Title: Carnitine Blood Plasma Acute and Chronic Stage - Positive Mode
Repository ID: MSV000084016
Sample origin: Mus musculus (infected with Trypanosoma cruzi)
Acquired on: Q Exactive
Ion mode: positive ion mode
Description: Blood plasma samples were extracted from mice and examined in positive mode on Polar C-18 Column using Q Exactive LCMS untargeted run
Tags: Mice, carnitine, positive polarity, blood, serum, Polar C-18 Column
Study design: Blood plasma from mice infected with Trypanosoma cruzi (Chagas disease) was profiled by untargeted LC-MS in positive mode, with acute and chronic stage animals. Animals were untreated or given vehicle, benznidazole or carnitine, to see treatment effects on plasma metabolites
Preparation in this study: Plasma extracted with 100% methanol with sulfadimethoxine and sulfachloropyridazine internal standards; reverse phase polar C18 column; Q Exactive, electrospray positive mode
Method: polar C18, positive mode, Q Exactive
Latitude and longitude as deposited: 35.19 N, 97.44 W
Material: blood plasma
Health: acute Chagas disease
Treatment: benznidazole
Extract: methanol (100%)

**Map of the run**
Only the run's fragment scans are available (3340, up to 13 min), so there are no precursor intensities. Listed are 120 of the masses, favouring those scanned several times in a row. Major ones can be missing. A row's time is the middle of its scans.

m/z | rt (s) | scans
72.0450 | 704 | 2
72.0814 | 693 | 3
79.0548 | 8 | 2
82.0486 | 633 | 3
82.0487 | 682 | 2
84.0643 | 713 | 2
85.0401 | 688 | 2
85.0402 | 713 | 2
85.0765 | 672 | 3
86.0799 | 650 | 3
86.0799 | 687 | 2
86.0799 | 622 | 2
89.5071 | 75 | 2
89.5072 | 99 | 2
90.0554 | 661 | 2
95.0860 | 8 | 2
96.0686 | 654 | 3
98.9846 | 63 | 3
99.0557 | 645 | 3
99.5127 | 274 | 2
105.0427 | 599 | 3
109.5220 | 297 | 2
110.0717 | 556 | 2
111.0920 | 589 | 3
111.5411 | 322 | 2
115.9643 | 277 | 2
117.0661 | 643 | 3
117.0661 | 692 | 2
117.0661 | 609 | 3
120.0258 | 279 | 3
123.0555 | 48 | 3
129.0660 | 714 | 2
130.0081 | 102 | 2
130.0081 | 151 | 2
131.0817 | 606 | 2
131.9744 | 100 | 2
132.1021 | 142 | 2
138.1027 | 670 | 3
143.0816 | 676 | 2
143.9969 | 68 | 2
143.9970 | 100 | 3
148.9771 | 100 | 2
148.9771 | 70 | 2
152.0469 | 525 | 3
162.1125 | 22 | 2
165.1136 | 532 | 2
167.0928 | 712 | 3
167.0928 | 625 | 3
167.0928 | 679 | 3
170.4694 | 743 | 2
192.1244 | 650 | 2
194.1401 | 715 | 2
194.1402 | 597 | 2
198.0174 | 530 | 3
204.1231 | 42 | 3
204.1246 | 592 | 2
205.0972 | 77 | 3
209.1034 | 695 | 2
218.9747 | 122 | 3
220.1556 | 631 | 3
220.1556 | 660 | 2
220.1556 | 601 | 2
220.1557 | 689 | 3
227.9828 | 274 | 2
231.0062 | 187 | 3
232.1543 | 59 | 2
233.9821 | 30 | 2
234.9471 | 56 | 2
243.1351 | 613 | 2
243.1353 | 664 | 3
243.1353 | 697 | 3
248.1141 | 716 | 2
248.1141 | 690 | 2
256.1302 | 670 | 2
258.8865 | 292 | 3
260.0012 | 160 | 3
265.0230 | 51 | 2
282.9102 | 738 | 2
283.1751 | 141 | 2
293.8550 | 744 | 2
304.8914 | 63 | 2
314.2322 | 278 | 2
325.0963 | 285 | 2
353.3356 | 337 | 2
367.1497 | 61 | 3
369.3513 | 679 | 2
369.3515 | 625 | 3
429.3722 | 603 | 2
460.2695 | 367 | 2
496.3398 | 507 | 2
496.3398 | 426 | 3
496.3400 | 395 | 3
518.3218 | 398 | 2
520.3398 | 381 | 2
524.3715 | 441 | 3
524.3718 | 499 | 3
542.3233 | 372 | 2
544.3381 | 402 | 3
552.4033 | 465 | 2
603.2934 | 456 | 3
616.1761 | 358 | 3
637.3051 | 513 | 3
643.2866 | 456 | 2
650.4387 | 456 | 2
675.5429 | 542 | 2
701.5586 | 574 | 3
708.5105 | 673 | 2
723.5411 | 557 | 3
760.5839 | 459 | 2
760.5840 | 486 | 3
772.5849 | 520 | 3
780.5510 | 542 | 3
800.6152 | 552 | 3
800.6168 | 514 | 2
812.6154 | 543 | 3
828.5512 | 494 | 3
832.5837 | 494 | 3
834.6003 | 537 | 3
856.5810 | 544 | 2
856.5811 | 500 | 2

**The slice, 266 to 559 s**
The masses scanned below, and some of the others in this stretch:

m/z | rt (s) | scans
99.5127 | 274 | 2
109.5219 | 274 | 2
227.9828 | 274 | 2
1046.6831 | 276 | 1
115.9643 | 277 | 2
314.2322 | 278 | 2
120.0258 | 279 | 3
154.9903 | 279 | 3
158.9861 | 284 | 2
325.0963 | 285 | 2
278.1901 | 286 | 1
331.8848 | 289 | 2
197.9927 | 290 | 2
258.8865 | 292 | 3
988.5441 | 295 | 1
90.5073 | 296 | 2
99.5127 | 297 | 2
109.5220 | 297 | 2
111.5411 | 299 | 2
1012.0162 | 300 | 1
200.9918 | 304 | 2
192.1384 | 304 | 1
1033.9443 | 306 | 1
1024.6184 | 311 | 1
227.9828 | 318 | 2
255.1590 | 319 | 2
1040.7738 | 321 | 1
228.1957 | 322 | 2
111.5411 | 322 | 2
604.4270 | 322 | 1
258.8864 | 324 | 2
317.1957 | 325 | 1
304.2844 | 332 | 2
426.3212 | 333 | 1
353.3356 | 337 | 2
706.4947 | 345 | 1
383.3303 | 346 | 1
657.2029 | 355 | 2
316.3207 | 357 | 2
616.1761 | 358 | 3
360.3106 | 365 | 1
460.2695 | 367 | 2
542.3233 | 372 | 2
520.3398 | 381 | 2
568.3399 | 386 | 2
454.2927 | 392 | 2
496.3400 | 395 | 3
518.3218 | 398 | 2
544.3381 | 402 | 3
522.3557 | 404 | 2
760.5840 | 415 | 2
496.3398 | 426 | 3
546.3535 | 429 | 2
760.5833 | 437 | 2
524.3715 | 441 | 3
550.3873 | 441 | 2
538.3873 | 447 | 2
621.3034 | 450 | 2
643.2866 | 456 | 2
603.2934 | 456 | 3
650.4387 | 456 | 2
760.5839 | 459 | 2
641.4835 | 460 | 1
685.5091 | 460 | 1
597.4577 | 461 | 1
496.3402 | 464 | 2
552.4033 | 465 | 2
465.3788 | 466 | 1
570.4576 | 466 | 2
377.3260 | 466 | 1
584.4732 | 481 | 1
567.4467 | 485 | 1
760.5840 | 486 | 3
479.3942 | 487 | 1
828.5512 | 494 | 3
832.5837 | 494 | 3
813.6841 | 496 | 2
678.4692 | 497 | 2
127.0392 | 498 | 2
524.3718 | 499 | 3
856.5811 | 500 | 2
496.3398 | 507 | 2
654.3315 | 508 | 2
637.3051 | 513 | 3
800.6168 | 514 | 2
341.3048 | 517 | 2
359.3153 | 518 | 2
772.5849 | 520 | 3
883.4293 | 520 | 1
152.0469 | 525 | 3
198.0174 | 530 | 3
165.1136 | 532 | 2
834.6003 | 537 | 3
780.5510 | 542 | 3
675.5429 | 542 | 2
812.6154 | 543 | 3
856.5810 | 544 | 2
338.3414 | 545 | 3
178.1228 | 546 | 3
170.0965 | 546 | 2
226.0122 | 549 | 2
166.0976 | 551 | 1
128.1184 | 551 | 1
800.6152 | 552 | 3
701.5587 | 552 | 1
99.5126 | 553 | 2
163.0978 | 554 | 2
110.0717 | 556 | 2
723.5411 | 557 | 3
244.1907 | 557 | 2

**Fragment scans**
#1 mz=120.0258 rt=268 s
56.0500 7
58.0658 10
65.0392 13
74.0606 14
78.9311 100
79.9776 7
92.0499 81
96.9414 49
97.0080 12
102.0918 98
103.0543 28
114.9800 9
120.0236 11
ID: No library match. No confident formula.

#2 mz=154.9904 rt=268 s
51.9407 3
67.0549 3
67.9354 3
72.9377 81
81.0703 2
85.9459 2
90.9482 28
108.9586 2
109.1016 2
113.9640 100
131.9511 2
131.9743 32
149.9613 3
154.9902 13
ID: Likely inorganic or metal-containing ion.

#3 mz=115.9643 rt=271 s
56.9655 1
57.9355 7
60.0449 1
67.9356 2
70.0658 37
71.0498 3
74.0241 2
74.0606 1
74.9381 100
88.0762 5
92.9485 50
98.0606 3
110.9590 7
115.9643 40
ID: Probably not a sample metabolite as such: nickel adduct ion, NiC2H4NO+.

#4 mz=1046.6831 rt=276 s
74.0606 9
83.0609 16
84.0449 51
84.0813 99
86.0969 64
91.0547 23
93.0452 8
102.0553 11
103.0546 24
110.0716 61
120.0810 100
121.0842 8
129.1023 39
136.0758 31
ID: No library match. No confident formula. By mass alone: 136.0758 C8H10NO+, 129.1023 C6H13N2O+, 120.0810 C8H10N+, 110.0716 C5H8N3+, 103.0546 C8H7+, 102.0553 C4H8NO2+, 93.0452 C5H5N2+, 91.0547 C7H7+, 86.0969 C5H12N+, 84.0813 C5H10N+, 84.0449 C4H6NO+, 83.0609 C4H7N2+, 74.0606 C3H8NO+. Commonly read as 136.0758 (tyrosine immonium), 120.0810 (phenylalanine immonium), 110.0716 (histidine immonium), though other structures fit.

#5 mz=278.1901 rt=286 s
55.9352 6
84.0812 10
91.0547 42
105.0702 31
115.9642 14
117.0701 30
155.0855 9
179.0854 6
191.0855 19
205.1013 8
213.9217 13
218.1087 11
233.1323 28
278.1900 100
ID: Ion formula C20H24N+; adduct and structure open. Class: Dibenzocycloheptenes.
Peak formulas, by exact mass:
  84.0812 C5H10N+
  91.0547 C7H7+
  105.0702 C8H9+
  117.0701 C9H9+
  155.0855 C12H11+
  179.0854 C14H11+
  191.0855 C15H11+
  205.1013 C16H13+
  218.1087 C17H14+•
  233.1323 C18H17+
  278.1900 precursor

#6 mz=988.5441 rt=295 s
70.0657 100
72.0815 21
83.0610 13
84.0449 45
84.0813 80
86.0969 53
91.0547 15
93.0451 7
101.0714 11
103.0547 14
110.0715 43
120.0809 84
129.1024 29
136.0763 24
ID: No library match. No confident formula. By mass alone: 136.0763 C8H10NO+, 129.1024 C6H13N2O+, 120.0809 C8H10N+, 110.0715 C5H8N3+, 103.0547 C8H7+, 101.0714 C4H9N2O+, 93.0451 C5H5N2+, 91.0547 C7H7+, 86.0969 C5H12N+, 84.0813 C5H10N+, 84.0449 C4H6NO+, 83.0610 C4H7N2+, 72.0815 C4H10N+, 70.0657 C4H8N+. Commonly read as 136.0763 (tyrosine immonium), 120.0809 (phenylalanine immonium), 110.0715 (histidine immonium), though other structures fit.

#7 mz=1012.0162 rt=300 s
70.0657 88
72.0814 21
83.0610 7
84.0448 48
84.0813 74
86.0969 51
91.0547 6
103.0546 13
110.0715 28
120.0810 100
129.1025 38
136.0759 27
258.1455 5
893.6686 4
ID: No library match. No confident formula. By mass alone: 136.0759 C8H10NO+, 129.1025 C6H13N2O+, 120.0810 C8H10N+, 110.0715 C5H8N3+, 103.0546 C8H7+, 91.0547 C7H7+, 86.0969 C5H12N+, 84.0813 C5H10N+, 84.0448 C4H6NO+, 83.0610 C4H7N2+, 72.0814 C4H10N+, 70.0657 C4H8N+. Commonly read as 136.0759 (tyrosine immonium), 120.0810 (phenylalanine immonium), 110.0715 (histidine immonium), though other structures fit.

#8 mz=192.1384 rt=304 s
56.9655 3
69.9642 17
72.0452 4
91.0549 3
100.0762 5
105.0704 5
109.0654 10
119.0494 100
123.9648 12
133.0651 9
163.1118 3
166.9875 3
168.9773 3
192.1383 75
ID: Ion formula C12H18NO+; adduct and structure open.
Peak formulas, by exact mass:
  100.0762 C5H10NO+
  105.0704 C8H9+
  109.0654 C7H9O+
  119.0494 C8H7O+
  133.0651 C9H9O+
  192.1383 precursor

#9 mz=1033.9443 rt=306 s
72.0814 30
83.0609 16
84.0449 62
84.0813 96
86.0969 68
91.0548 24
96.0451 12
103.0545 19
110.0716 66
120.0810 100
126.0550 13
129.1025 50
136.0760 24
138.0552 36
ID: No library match. No confident formula. By mass alone: 138.0552 C7H8NO2+, 136.0760 C8H10NO+, 129.1025 C6H13N2O+, 120.0810 C8H10N+, 110.0716 C5H8N3+, 103.0545 C8H7+, 96.0451 C5H6NO+, 91.0548 C7H7+, 86.0969 C5H12N+, 84.0813 C5H10N+, 84.0449 C4H6NO+, 83.0609 C4H7N2+, 72.0814 C4H10N+. Commonly read as 136.0760 (tyrosine immonium), 120.0810 (phenylalanine immonium), 110.0716 (histidine immonium), though other structures fit.

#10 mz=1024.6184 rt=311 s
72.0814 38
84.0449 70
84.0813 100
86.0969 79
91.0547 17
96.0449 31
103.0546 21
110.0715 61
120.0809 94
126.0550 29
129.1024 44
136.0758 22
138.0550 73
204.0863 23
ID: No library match. No confident formula. By mass alone: 129.1024 C6H13N2O+, 120.0809 C8H10N+, 110.0715 C5H8N3+, 103.0546 C8H7+, 96.0449 C5H6NO+, 91.0547 C7H7+, 86.0969 C5H12N+, 84.0813 C5H10N+, 84.0449 C4H6NO+, 72.0814 C4H10N+. Commonly read as 120.0809 (phenylalanine immonium), 110.0715 (histidine immonium), 91.0547 (benzyl or tropylium), though other structures fit.

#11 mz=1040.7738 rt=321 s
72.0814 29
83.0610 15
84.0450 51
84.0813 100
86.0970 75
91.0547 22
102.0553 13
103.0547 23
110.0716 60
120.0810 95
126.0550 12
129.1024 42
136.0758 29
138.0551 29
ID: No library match. No confident formula. By mass alone: 138.0551 C7H8NO2+, 136.0758 C8H10NO+, 129.1024 C6H13N2O+, 120.0810 C8H10N+, 110.0716 C5H8N3+, 103.0547 C8H7+, 102.0553 C4H8NO2+, 91.0547 C7H7+, 86.0970 C5H12N+, 84.0813 C5H10N+, 84.0450 C4H6NO+, 83.0610 C4H7N2+, 72.0814 C4H10N+. Commonly read as 136.0758 (tyrosine immonium), 120.0810 (phenylalanine immonium), 110.0716 (histidine immonium), though other structures fit.

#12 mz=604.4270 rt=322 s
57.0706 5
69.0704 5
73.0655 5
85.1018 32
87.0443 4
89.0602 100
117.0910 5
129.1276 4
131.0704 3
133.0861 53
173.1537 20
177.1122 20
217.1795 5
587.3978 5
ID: Ion C28H62NO12+, likely [M+NH4]+ of C28H58O12; structure open.
Possible structures for C28H58O12 [M+NH4]+ (probability):
  CCCCCCOCCOCCOCCOCCOCCOCCOCCOCCOCCOCCOCCO: 49%
  CCC(C)CCOCCOCCOCCOCCOCCOCCOCCOCCOCCOCCOCCO (in silico): 4%
  something else: 47%
Peak formulas, by exact mass:
  57.0706 C4H9+
  69.0704 C5H9+
  73.0655 C4H9O+
  85.1018 C6H13+
  87.0443 C4H7O2+
  89.0602 C4H9O2+
  117.0910 C6H13O2+
  133.0861 C6H13O3+
  173.1537 C10H21O2+
  177.1122 C8H17O4+
  217.1795 C12H25O3+

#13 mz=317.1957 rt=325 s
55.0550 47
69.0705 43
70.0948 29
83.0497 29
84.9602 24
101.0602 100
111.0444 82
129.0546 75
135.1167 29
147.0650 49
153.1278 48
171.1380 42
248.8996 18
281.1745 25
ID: Ion C16H29O6+, likely [M+H]+ of C16H28O6; structure open.
Peak formulas, by exact mass:
  55.0550 C4H7+
  69.0705 C5H9+
  83.0497 C5H7O+
  101.0602 C5H9O2+
  111.0444 C6H7O2+
  129.0546 C6H9O3+
  135.1167 C10H15+
  147.0650 C6H11O4+
  153.1278 C10H17O+
  171.1380 C10H19O2+
  281.1745 C16H25O4+

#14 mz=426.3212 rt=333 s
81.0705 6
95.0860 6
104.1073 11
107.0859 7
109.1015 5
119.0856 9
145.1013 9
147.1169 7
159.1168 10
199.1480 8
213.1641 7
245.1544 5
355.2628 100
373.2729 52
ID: Ion formula C24H44NO5+; adduct and structure open.
Peak formulas, by exact mass:
  81.0705 C6H9+
  95.0860 C7H11+
  107.0859 C8H11+
  109.1015 C8H13+
  119.0856 C9H11+
  145.1013 C11H13+
  147.1169 C11H15+
  159.1168 C12H15+
  199.1480 C15H19+
  213.1641 C16H21+
  355.2628 C24H35O2+

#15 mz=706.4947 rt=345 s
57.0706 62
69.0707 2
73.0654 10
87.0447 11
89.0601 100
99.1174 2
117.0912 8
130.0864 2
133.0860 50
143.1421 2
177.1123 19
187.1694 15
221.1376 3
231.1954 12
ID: Ion C33H72NO14+, likely [M+NH4]+ of C33H68O14; structure open.
Possible structures for C33H68O14 [M+NH4]+ (probability):
  CCCCCCCOCCOCCOCCOCCOCCOCCOCCOCCOCCOCCOCCOCCOCCO (in silico): 19%
  something else: 81%
Peak formulas, by exact mass:
  57.0706 C4H9+
  73.0654 C4H9O+
  87.0447 C4H7O2+
  89.0601 C4H9O2+
  117.0912 C6H13O2+
  133.0860 C6H13O3+
  177.1123 C8H17O4+
  187.1694 C11H23O2+
  231.1954 C13H27O3+

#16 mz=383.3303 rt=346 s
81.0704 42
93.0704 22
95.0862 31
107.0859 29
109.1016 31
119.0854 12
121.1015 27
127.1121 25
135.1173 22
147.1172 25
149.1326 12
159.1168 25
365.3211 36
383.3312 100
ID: Ion formula C27H43O+; adduct and structure open.
Peak formulas, by exact mass:
  81.0704 C6H9+
  93.0704 C7H9+
  95.0862 C7H11+
  107.0859 C8H11+
  109.1016 C8H13+
  119.0854 C9H11+
  121.1015 C9H13+
  127.1121 C8H15O+
  135.1173 C10H15+
  147.1172 C11H15+
  149.1326 C11H17+
  159.1168 C12H15+
  365.3211 C27H41+
  383.3312 precursor

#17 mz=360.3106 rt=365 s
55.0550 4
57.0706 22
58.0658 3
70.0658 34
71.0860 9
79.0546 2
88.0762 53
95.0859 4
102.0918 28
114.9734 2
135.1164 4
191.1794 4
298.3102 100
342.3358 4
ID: Ion formula C20H42NO4+; adduct and structure open.
Peak formulas, by exact mass:
  57.0706 C4H9+
  71.0860 C5H11+
  298.3102 C19H40NO+

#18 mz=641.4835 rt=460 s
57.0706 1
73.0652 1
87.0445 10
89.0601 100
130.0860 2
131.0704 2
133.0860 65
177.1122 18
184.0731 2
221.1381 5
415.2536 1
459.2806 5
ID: Ion C33H69O11+, likely [M+H]+ of C33H68O11; structure open.
Peak formulas, by exact mass:
  87.0445 C4H7O2+
  89.0601 C4H9O2+
  133.0860 C6H13O3+
  177.1122 C8H17O4+
  221.1381 C10H21O5+
  459.2806 C20H43O11+

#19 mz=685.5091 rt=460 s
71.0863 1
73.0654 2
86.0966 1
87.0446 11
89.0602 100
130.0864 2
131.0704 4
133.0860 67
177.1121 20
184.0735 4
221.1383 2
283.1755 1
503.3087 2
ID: Ion formula C35H73O12+; adduct and structure open. Another ion of the same compound would help confirm this.
Peak formulas, by exact mass:
  87.0446 C4H7O2+
  89.0602 C4H9O2+
  131.0704 C6H11O3+
  133.0860 C6H13O3+
  177.1121 C8H17O4+

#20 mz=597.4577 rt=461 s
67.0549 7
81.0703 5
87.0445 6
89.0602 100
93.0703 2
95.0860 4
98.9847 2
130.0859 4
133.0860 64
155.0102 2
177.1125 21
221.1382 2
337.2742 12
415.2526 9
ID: Ion C31H65O10+, likely [M+H]+ of C31H64O10; structure open.
Possible structures for C31H64O10 [M+H]+ (probability):
  CCCCCCCCCCCCCOCCOCCOCCOCCOCCOCCOCCOCCOCCO: 15%
  something else: 85%
Peak formulas, by exact mass:
  67.0549 C5H7+
  81.0703 C6H9+
  87.0445 C4H7O2+
  89.0602 C4H9O2+
  95.0860 C7H11+
  133.0860 C6H13O3+
  177.1125 C8H17O4+

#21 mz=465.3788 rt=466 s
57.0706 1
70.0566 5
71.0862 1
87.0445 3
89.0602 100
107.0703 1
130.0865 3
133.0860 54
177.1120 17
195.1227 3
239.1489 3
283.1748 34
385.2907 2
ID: Ion C25H53O7+, likely [M+H]+ of C25H52O7; structure open.
Possible structures for C25H52O7 [M+H]+ (probability):
  CCCCCCCCCCCCCOCCOCCOCCOCCOCCOCCO: 18%
  CCCCCCCCCCCC(C)OCCOCCOCCOCCOCCOCCO (in silico): 9%
  something else: 73%
Peak formulas, by exact mass:
  283.1748 C12H27O7+

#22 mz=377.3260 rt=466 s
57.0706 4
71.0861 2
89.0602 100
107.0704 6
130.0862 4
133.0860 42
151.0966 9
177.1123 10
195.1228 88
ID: Ion C21H45O5+, likely [M+H]+ of C21H44O5; structure open.
Possible structures for C21H44O5 [M+H]+ (probability):
  2-[2-[2-(2-tridecoxyethoxy)ethoxy]ethoxy]ethanol, CCCCCCCCCCCCCOCCOCCOCCOCCO: 46%
  2-[2-[2-[2-(11-methyldodecoxy)ethoxy]ethoxy]ethoxy]ethanol, CC(C)CCCCCCCCCCOCCOCCOCCOCCO: 3%
  something else: 51%
Peak formulas, by exact mass:
  57.0706 C4H9+
  107.0704 C4H11O3+
  151.0966 C6H15O4+
  195.1228 C8H19O5+

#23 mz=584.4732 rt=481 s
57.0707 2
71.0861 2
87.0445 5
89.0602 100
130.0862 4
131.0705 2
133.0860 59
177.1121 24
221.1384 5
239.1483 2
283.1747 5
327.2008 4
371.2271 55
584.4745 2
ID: Tentatively CCCCCCCCCCCCCCOCCOCCOCCOCCOCCOCCOCCOCCO or a related isomer (C30H62O9, [M+NH4]+).
Peak formulas, by exact mass:
  87.0445 C4H7O2+
  89.0602 C4H9O2+
  133.0860 C6H13O3+
  177.1121 C8H17O4+
  221.1384 C10H21O5+
  371.2271 C16H35O9+
  584.4745 precursor

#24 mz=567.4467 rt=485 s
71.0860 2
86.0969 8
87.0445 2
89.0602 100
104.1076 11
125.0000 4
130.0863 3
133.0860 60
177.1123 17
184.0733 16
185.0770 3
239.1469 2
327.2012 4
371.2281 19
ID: Comes out with scan 23, and the two masses fit one molecule, C30H62O9, as [M+NH4]+ there and [M+H]+ here. So this ion is probably C30H63O9+.
Peak formulas, by exact mass:
  89.0602 C4H9O2+
  133.0860 C6H13O3+
  177.1123 C8H17O4+
  371.2281 C16H35O9+

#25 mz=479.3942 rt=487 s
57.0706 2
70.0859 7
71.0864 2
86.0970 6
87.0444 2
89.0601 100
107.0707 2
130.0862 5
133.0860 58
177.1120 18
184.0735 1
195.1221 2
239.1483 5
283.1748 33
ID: Ion C26H55O7+, likely [M+H]+ of C26H54O7; structure open.
Possible structures for C26H54O7 [M+H]+ (probability):
  3,6,9,12,15,18-Hexaoxadotriacontan-1-ol, CCCCCCCCCCCCCCOCCOCCOCCOCCOCCOCCO: 29%
  CCCCCCCCCCCCC(C)OCCOCCOCCOCCOCCOCCO (in silico): 5%
  something else: 66%
Peak formulas, by exact mass:
  283.1748 C12H27O7+

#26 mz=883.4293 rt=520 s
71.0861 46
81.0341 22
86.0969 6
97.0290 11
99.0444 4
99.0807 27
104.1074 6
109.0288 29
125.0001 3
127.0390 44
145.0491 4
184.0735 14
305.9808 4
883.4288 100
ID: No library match. No confident formula. By mass alone: 109.0288 C6H5O2+, 104.1074 C5H14NO+, 99.0807 C6H11O+, 99.0444 C5H7O2+, 97.0290 C5H5O2+, 86.0969 C5H12N+, 81.0341 C5H5O+, 71.0861 C5H11+.

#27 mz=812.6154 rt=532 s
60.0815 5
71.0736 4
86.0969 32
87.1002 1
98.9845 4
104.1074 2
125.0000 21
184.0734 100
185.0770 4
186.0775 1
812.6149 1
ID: PC 38:3, C46H86NO8P, [M+H]+; phosphatidylcholine by its class-specific fragments.
Peak formulas, by exact mass:
  60.0815 C3H10N+
  86.0969 C5H12N+
  125.0000 C2H6O4P+
  184.0734 C5H15NO4P+
  812.6149 precursor

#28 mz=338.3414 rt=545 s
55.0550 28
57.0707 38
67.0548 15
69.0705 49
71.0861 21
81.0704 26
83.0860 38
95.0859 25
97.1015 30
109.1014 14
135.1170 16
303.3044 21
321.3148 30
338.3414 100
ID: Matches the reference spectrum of FA 22:1 amide: C22H43NO, ion [M+H]+.
Peak formulas, by exact mass:
  55.0550 C4H7+
  57.0707 C4H9+
  67.0548 C5H7+
  69.0705 C5H9+
  71.0861 C5H11+
  81.0704 C6H9+
  83.0860 C6H11+
  95.0859 C7H11+
  97.1015 C7H13+
  109.1014 C8H13+
  135.1170 C10H15+
  303.3044 C22H39+
  321.3148 C22H41O+
  338.3414 precursor

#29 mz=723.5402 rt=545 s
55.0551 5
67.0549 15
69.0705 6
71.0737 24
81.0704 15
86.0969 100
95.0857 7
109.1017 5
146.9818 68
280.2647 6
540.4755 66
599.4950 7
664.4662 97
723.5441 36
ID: Ion C39H77N2NaO6P+, likely [M+Na]+ of C39H77N2O6P; structure open.
Peak formulas, by exact mass:
  55.0551 C4H7+
  67.0549 C5H7+
  69.0705 C5H9+
  81.0704 C6H9+
  86.0969 C5H12N+
  95.0857 C7H11+
  109.1017 C8H13+
  146.9818 C2H5NaO4P+
  280.2647 C18H34NO+
  540.4755 C34H63NNaO2+
  723.5441 precursor

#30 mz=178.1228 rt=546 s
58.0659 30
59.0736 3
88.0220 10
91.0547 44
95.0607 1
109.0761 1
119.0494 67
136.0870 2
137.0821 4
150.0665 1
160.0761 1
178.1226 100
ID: Ion formula C11H16NO+; adduct and structure open.
Possible structures for C11H16NO [M]+ (probability):
  trimethyl(phenacyl)azanium, C[N+](C)(C)CC(=O)c1ccccc1: 45%
  (4-formylphenyl)methyl-trimethylazanium, C[N+](C)(C)Cc1ccc(C=O)cc1: 7%
  trimethyl-(2-oxo-1-phenylethyl)azanium, C[N+](C)(C)C(C=O)c1ccccc1: 4%
  something else: 44%
Peak formulas, by exact mass:
  58.0659 C3H8N+
  91.0547 C7H7+
  119.0494 C8H7O+
  178.1226 precursor

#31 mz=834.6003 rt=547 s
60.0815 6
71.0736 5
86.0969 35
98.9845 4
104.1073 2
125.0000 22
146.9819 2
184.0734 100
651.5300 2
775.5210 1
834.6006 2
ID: [M+H]+ of PC 40:6, C48H84NO8P.
Peak formulas, by exact mass:
  60.0815 C3H10N+
  86.0969 C5H12N+
  125.0000 C2H6O4P+
  184.0734 C5H15NO4P+
  834.6006 precursor

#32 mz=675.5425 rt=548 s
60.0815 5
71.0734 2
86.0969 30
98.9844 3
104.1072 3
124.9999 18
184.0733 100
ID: Level 3: SM 32:1;O2 | C37H75N2O6P | [M+H]+.
Peak formulas, by exact mass:
  60.0815 C3H10N+
  86.0969 C5H12N+
  124.9999 C2H6O4P+
  184.0733 C5H15NO4P+

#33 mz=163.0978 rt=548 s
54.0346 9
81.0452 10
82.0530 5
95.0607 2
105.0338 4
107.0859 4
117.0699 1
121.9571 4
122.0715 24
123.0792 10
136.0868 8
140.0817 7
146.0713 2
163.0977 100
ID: Ion formula C8H11N4+; adduct and structure open.
Peak formulas, by exact mass:
  54.0346 C3H4N+
  81.0452 C4H5N2+
  95.0607 C5H7N2+
  122.0715 C6H8N3+
  123.0792 C6H9N3+•
  136.0868 C7H10N3+
  146.0713 C8H8N3+
  163.0977 precursor

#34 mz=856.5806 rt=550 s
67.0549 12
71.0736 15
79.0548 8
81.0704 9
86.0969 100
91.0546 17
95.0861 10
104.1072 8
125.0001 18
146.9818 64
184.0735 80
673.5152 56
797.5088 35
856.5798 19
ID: This mass peaks at the same time as that of scan 27, and the two masses fit one molecule, C46H86NO8P, as [M+H]+ there and [M+2Na-H]+ here. From this scan alone: Ion C48H84NNaO8P+, likely [M+Na]+ of C48H84NO8P; structure open.
Peak formulas, by exact mass:
  67.0549 C5H7+
  79.0548 C6H7+
  81.0704 C6H9+
  86.0969 C5H12N+
  91.0546 C7H7+
  95.0861 C7H11+
  104.1072 C5H14NO+
  146.9818 C2H5NaO4P+
  797.5088 C45H75NaO8P+
  856.5798 precursor

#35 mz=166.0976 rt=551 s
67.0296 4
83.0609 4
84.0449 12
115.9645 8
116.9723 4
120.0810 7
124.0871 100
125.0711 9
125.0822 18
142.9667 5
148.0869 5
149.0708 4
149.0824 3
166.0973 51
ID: Ion C8H12N3O+, likely [M+H]+ of C8H11N3O; structure open.
Possible structures for C8H11N3O [M+H]+ (probability):
  N-(2,5-dimethylpyrimidin-4-yl)acetamide, CC(=O)Nc1nc(C)ncc1C (in silico): 9%
  CC(=O)Nc1cnc(C)nc1C (in silico): 4%
  CC(=O)Nc1nc(C)cnc1C (in silico): 4%
  something else: 83%
Peak formulas, by exact mass:
  67.0296 C3H3N2+
  83.0609 C4H7N2+
  84.0449 C4H6NO+
  124.0871 C6H10N3+
  125.0711 C6H9N2O+
  148.0869 C8H10N3+
  149.0708 C8H9N2O+
  166.0973 precursor

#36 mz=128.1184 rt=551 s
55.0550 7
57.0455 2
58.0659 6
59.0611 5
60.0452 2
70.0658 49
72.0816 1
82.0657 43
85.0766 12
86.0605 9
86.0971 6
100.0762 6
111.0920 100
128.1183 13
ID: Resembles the [M+H]+ spectrum of 2-(Piperazin-1-yl)ethanamine (NCCN1CCNCC1, m/z 130.1339); the precursor differs by -H2. Ion C6H14N3+, neutral C6H13N3. The link is tentative.
Peak formulas, by exact mass:
  58.0659 C3H8N+
  70.0658 C4H8N+
  72.0816 C4H10N+
  82.0657 C5H8N+
  85.0766 C4H9N2+
  111.0920 C6H11N2+
  128.1183 precursor

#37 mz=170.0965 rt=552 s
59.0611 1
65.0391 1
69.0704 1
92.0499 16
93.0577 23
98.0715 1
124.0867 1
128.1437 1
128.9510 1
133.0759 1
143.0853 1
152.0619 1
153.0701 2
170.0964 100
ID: Ion formula C12H12N+; adduct and structure open. Class: Benzene and substituted derivatives.
Peak formulas, by exact mass:
  65.0391 C5H5+
  92.0499 C6H6N+
  93.0577 C6H7N+•
  153.0701 C12H9+
  170.0964 precursor

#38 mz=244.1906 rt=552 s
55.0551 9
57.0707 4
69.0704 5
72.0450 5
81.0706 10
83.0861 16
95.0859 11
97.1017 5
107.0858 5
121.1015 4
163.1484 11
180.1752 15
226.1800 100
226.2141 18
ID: Ion C13H26NO3+, likely [M+H]+ of C13H25NO3; structure open.
Possible structures for C13H25NO3 [M+H]+ (probability):
  CN(C)C(=O)CCCCCCCCCC(=O)O (in silico): 9%
  N-Undecanoylglycine, CCCCCCCCCCC(=O)NCC(=O)O: 4%
  12-formamidododecanoic acid, O=CNCCCCCCCCCCCC(=O)O: 4%
  12-(methylamino)-12-oxododecanoic acid, CNC(=O)CCCCCCCCCCC(=O)O: 3%
  something else: 80%
Peak formulas, by exact mass:
  55.0551 C4H7+
  57.0707 C4H9+
  69.0704 C5H9+
  72.0450 C3H6NO+
  81.0706 C6H9+
  83.0861 C6H11+
  95.0859 C7H11+
  97.1017 C7H13+
  107.0858 C8H11+
  163.1484 C12H19+
  180.1752 C12H22N+
  226.1800 C13H24NO2+

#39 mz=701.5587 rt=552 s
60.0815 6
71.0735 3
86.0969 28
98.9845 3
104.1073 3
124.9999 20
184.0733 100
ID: Comes out with scan 29, and together they fit one molecule, C39H77N2O6P, as [M+Na]+ there and [M+H]+ here. Fragments are those of a sphingomyelin. Mass fits SM 34:2;O2, C39H77N2O6P, as [M+H]+. Sum composition; the individual chains are not resolved.
Peak formulas, by exact mass:
  60.0815 C3H10N+
  86.0969 C5H12N+
  124.9999 C2H6O4P+
  184.0733 C5H15NO4P+

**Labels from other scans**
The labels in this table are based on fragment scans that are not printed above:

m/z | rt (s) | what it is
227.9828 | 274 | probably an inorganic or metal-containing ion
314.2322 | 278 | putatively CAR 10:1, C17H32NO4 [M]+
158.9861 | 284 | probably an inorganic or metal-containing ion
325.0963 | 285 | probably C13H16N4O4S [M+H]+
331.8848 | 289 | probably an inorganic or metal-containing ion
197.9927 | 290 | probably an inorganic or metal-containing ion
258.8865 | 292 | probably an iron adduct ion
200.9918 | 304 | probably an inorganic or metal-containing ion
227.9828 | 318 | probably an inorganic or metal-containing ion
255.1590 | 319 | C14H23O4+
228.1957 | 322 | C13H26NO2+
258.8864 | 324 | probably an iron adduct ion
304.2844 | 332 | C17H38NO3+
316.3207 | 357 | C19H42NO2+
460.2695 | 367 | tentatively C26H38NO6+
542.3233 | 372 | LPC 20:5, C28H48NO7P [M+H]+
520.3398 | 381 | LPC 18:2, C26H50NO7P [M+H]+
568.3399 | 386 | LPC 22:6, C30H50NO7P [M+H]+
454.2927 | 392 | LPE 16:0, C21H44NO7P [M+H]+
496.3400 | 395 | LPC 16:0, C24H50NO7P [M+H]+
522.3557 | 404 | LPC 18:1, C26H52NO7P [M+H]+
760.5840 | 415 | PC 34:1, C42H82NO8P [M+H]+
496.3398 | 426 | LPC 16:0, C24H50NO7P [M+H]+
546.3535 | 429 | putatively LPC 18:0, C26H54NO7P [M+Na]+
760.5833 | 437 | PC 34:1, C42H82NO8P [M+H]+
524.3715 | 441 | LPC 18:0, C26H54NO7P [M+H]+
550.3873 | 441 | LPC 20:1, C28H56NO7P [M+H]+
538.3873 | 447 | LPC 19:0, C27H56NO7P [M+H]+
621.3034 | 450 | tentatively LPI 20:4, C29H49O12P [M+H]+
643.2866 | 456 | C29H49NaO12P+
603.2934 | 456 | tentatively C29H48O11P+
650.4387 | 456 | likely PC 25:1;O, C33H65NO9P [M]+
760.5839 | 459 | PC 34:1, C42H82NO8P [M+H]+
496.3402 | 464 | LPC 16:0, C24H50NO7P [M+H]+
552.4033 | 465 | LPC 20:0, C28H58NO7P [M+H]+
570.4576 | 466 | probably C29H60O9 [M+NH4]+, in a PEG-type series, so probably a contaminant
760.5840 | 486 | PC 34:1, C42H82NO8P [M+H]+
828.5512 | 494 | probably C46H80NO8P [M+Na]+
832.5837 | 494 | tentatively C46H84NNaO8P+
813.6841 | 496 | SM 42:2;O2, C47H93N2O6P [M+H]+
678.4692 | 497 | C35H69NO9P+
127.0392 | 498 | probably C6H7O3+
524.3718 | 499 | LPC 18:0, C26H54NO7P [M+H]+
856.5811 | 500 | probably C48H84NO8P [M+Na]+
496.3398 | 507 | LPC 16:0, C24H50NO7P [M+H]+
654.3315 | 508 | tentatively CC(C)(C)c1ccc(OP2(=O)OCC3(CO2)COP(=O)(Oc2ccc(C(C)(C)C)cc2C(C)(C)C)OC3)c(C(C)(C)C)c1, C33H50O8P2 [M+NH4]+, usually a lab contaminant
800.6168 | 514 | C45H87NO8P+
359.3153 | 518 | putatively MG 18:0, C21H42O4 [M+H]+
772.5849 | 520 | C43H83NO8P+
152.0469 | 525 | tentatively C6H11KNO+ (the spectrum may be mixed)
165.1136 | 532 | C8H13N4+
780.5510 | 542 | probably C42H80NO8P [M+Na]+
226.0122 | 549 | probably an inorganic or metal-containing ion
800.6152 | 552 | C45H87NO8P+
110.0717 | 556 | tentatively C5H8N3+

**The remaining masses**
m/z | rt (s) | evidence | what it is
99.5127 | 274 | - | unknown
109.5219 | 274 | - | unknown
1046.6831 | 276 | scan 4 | unknown
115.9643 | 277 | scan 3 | probably a nickel adduct ion
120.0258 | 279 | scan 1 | unknown
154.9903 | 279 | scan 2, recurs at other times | probably an inorganic or metal-containing ion (perhaps background, or a peak's tail)
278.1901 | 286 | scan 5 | C20H24N+
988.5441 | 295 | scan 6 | unknown
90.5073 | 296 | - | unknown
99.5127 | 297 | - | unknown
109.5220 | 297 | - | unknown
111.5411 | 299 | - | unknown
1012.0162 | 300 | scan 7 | unknown
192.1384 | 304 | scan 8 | C12H18NO+
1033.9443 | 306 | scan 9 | unknown
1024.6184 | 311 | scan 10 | unknown
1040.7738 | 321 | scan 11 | unknown
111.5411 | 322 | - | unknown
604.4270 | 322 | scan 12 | probably C28H58O12 [M+NH4]+
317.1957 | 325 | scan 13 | probably C16H28O6 [M+H]+
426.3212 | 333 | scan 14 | C24H44NO5+
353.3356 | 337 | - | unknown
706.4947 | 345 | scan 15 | probably C33H68O14 [M+NH4]+
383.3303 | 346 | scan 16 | C27H43O+
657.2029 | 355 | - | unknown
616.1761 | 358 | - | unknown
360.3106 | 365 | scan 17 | C20H42NO4+
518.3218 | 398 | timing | probably [M+Na]+ of the molecule that gives 496.3400 (LPC 16:0)
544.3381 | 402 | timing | probably [M+Na]+ of the molecule that gives 522.3557 (LPC 18:1)
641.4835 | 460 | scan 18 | probably C33H68O11 [M+H]+
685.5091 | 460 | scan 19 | probably C35H73O12+
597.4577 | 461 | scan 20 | probably C31H64O10 [M+H]+
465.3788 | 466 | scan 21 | probably C25H52O7 [M+H]+
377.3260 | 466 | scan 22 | probably C21H44O5 [M+H]+
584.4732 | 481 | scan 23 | tentatively CCCCCCCCCCCCCCOCCOCCOCCOCCOCCOCCOCCOCCO or an isomer, C30H62O9 [M+NH4]+, usually a lab contaminant
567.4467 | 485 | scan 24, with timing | probably [M+H]+ of the molecule that gives 584.4732 (tentatively CCCCCCCCCCCCCCOCCOCCOCCOCCOCCOCCOCCOCCO or an isomer), usually a lab contaminant
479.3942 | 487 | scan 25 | probably C26H54O7 [M+H]+
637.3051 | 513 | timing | probably [M+H]+ of the molecule that gives 654.3315 (C33H50O8P2), usually a lab contaminant
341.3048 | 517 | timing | probably [M+H-H2O]+ of the molecule that gives 359.3153 (putatively MG 18:0)
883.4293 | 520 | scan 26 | unknown
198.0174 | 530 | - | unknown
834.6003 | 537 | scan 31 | PC 40:6, C48H84NO8P [M+H]+
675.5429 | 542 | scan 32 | SM 32:1;O2, C37H75N2O6P [M+H]+
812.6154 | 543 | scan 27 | PC 38:3, C46H86NO8P [M+H]+
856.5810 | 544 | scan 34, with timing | probably C48H84NO8P [M+Na]+, though it may just be [M+2Na-H]+ of the molecule that gives 812.6154 (PC 38:3)
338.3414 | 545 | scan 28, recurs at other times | putatively FA 22:1 amide, C22H43NO [M+H]+, usually a lab contaminant (perhaps background, or a peak's tail)
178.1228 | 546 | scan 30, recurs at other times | C11H16NO+ (perhaps background, or a peak's tail)
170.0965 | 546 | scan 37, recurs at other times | C12H12N+ (perhaps background, or a peak's tail)
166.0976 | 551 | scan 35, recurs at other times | probably C8H11N3O [M+H]+ (perhaps background, or a peak's tail)
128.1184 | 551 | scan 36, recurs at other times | probably C6H13N3 [M+H]+ (perhaps background, or a peak's tail)
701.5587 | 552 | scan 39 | SM 34:2;O2, C39H77N2O6P [M+H]+
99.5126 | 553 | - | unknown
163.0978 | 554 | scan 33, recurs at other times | C8H11N4+ (perhaps background, or a peak's tail)
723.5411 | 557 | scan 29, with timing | probably [M+Na]+ of the molecule that gives 701.5587 (SM 34:2;O2)
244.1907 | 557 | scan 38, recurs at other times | probably C13H25NO3 [M+H]+ (perhaps background, or a peak's tail)

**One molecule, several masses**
- At 395 s, 2 masses probably come from one molecule, LPC 16:0 (C24H50NO7P): 496.3400 [M+H]+ and 518.3218 [M+Na]+.
- At 404 s, 2 masses probably come from one molecule, LPC 18:1 (C26H52NO7P): 522.3557 [M+H]+ and 544.3381 [M+Na]+.
- At 481 s, 2 masses probably come from one molecule, tentatively CCCCCCCCCCCCCCOCCOCCOCCOCCOCCOCCOCCOCCO or an isomer (C30H62O9), usually a lab contaminant: 584.4732 [M+NH4]+ and 567.4467 [M+H]+.
- At 508 s, 2 masses probably come from one molecule, tentatively CC(C)(C)c1ccc(OP2(=O)OCC3(CO2)COP(=O)(Oc2ccc(C(C)(C)C)cc2C(C)(C)C)OC3)c(C(C)(C)C)c1 (C33H50O8P2), usually a lab contaminant: 654.3315 [M+NH4]+ and 637.3051 [M+H]+.
- At 518 s, 2 masses probably come from one molecule, putatively MG 18:0 (C21H42O4): 359.3153 [M+H]+ and 341.3048 [M+H-H2O]+.
- At 552 s, 2 masses probably come from one molecule, SM 34:2;O2 (C39H77N2O6P): 701.5587 [M+H]+ and 723.5411 [M+Na]+.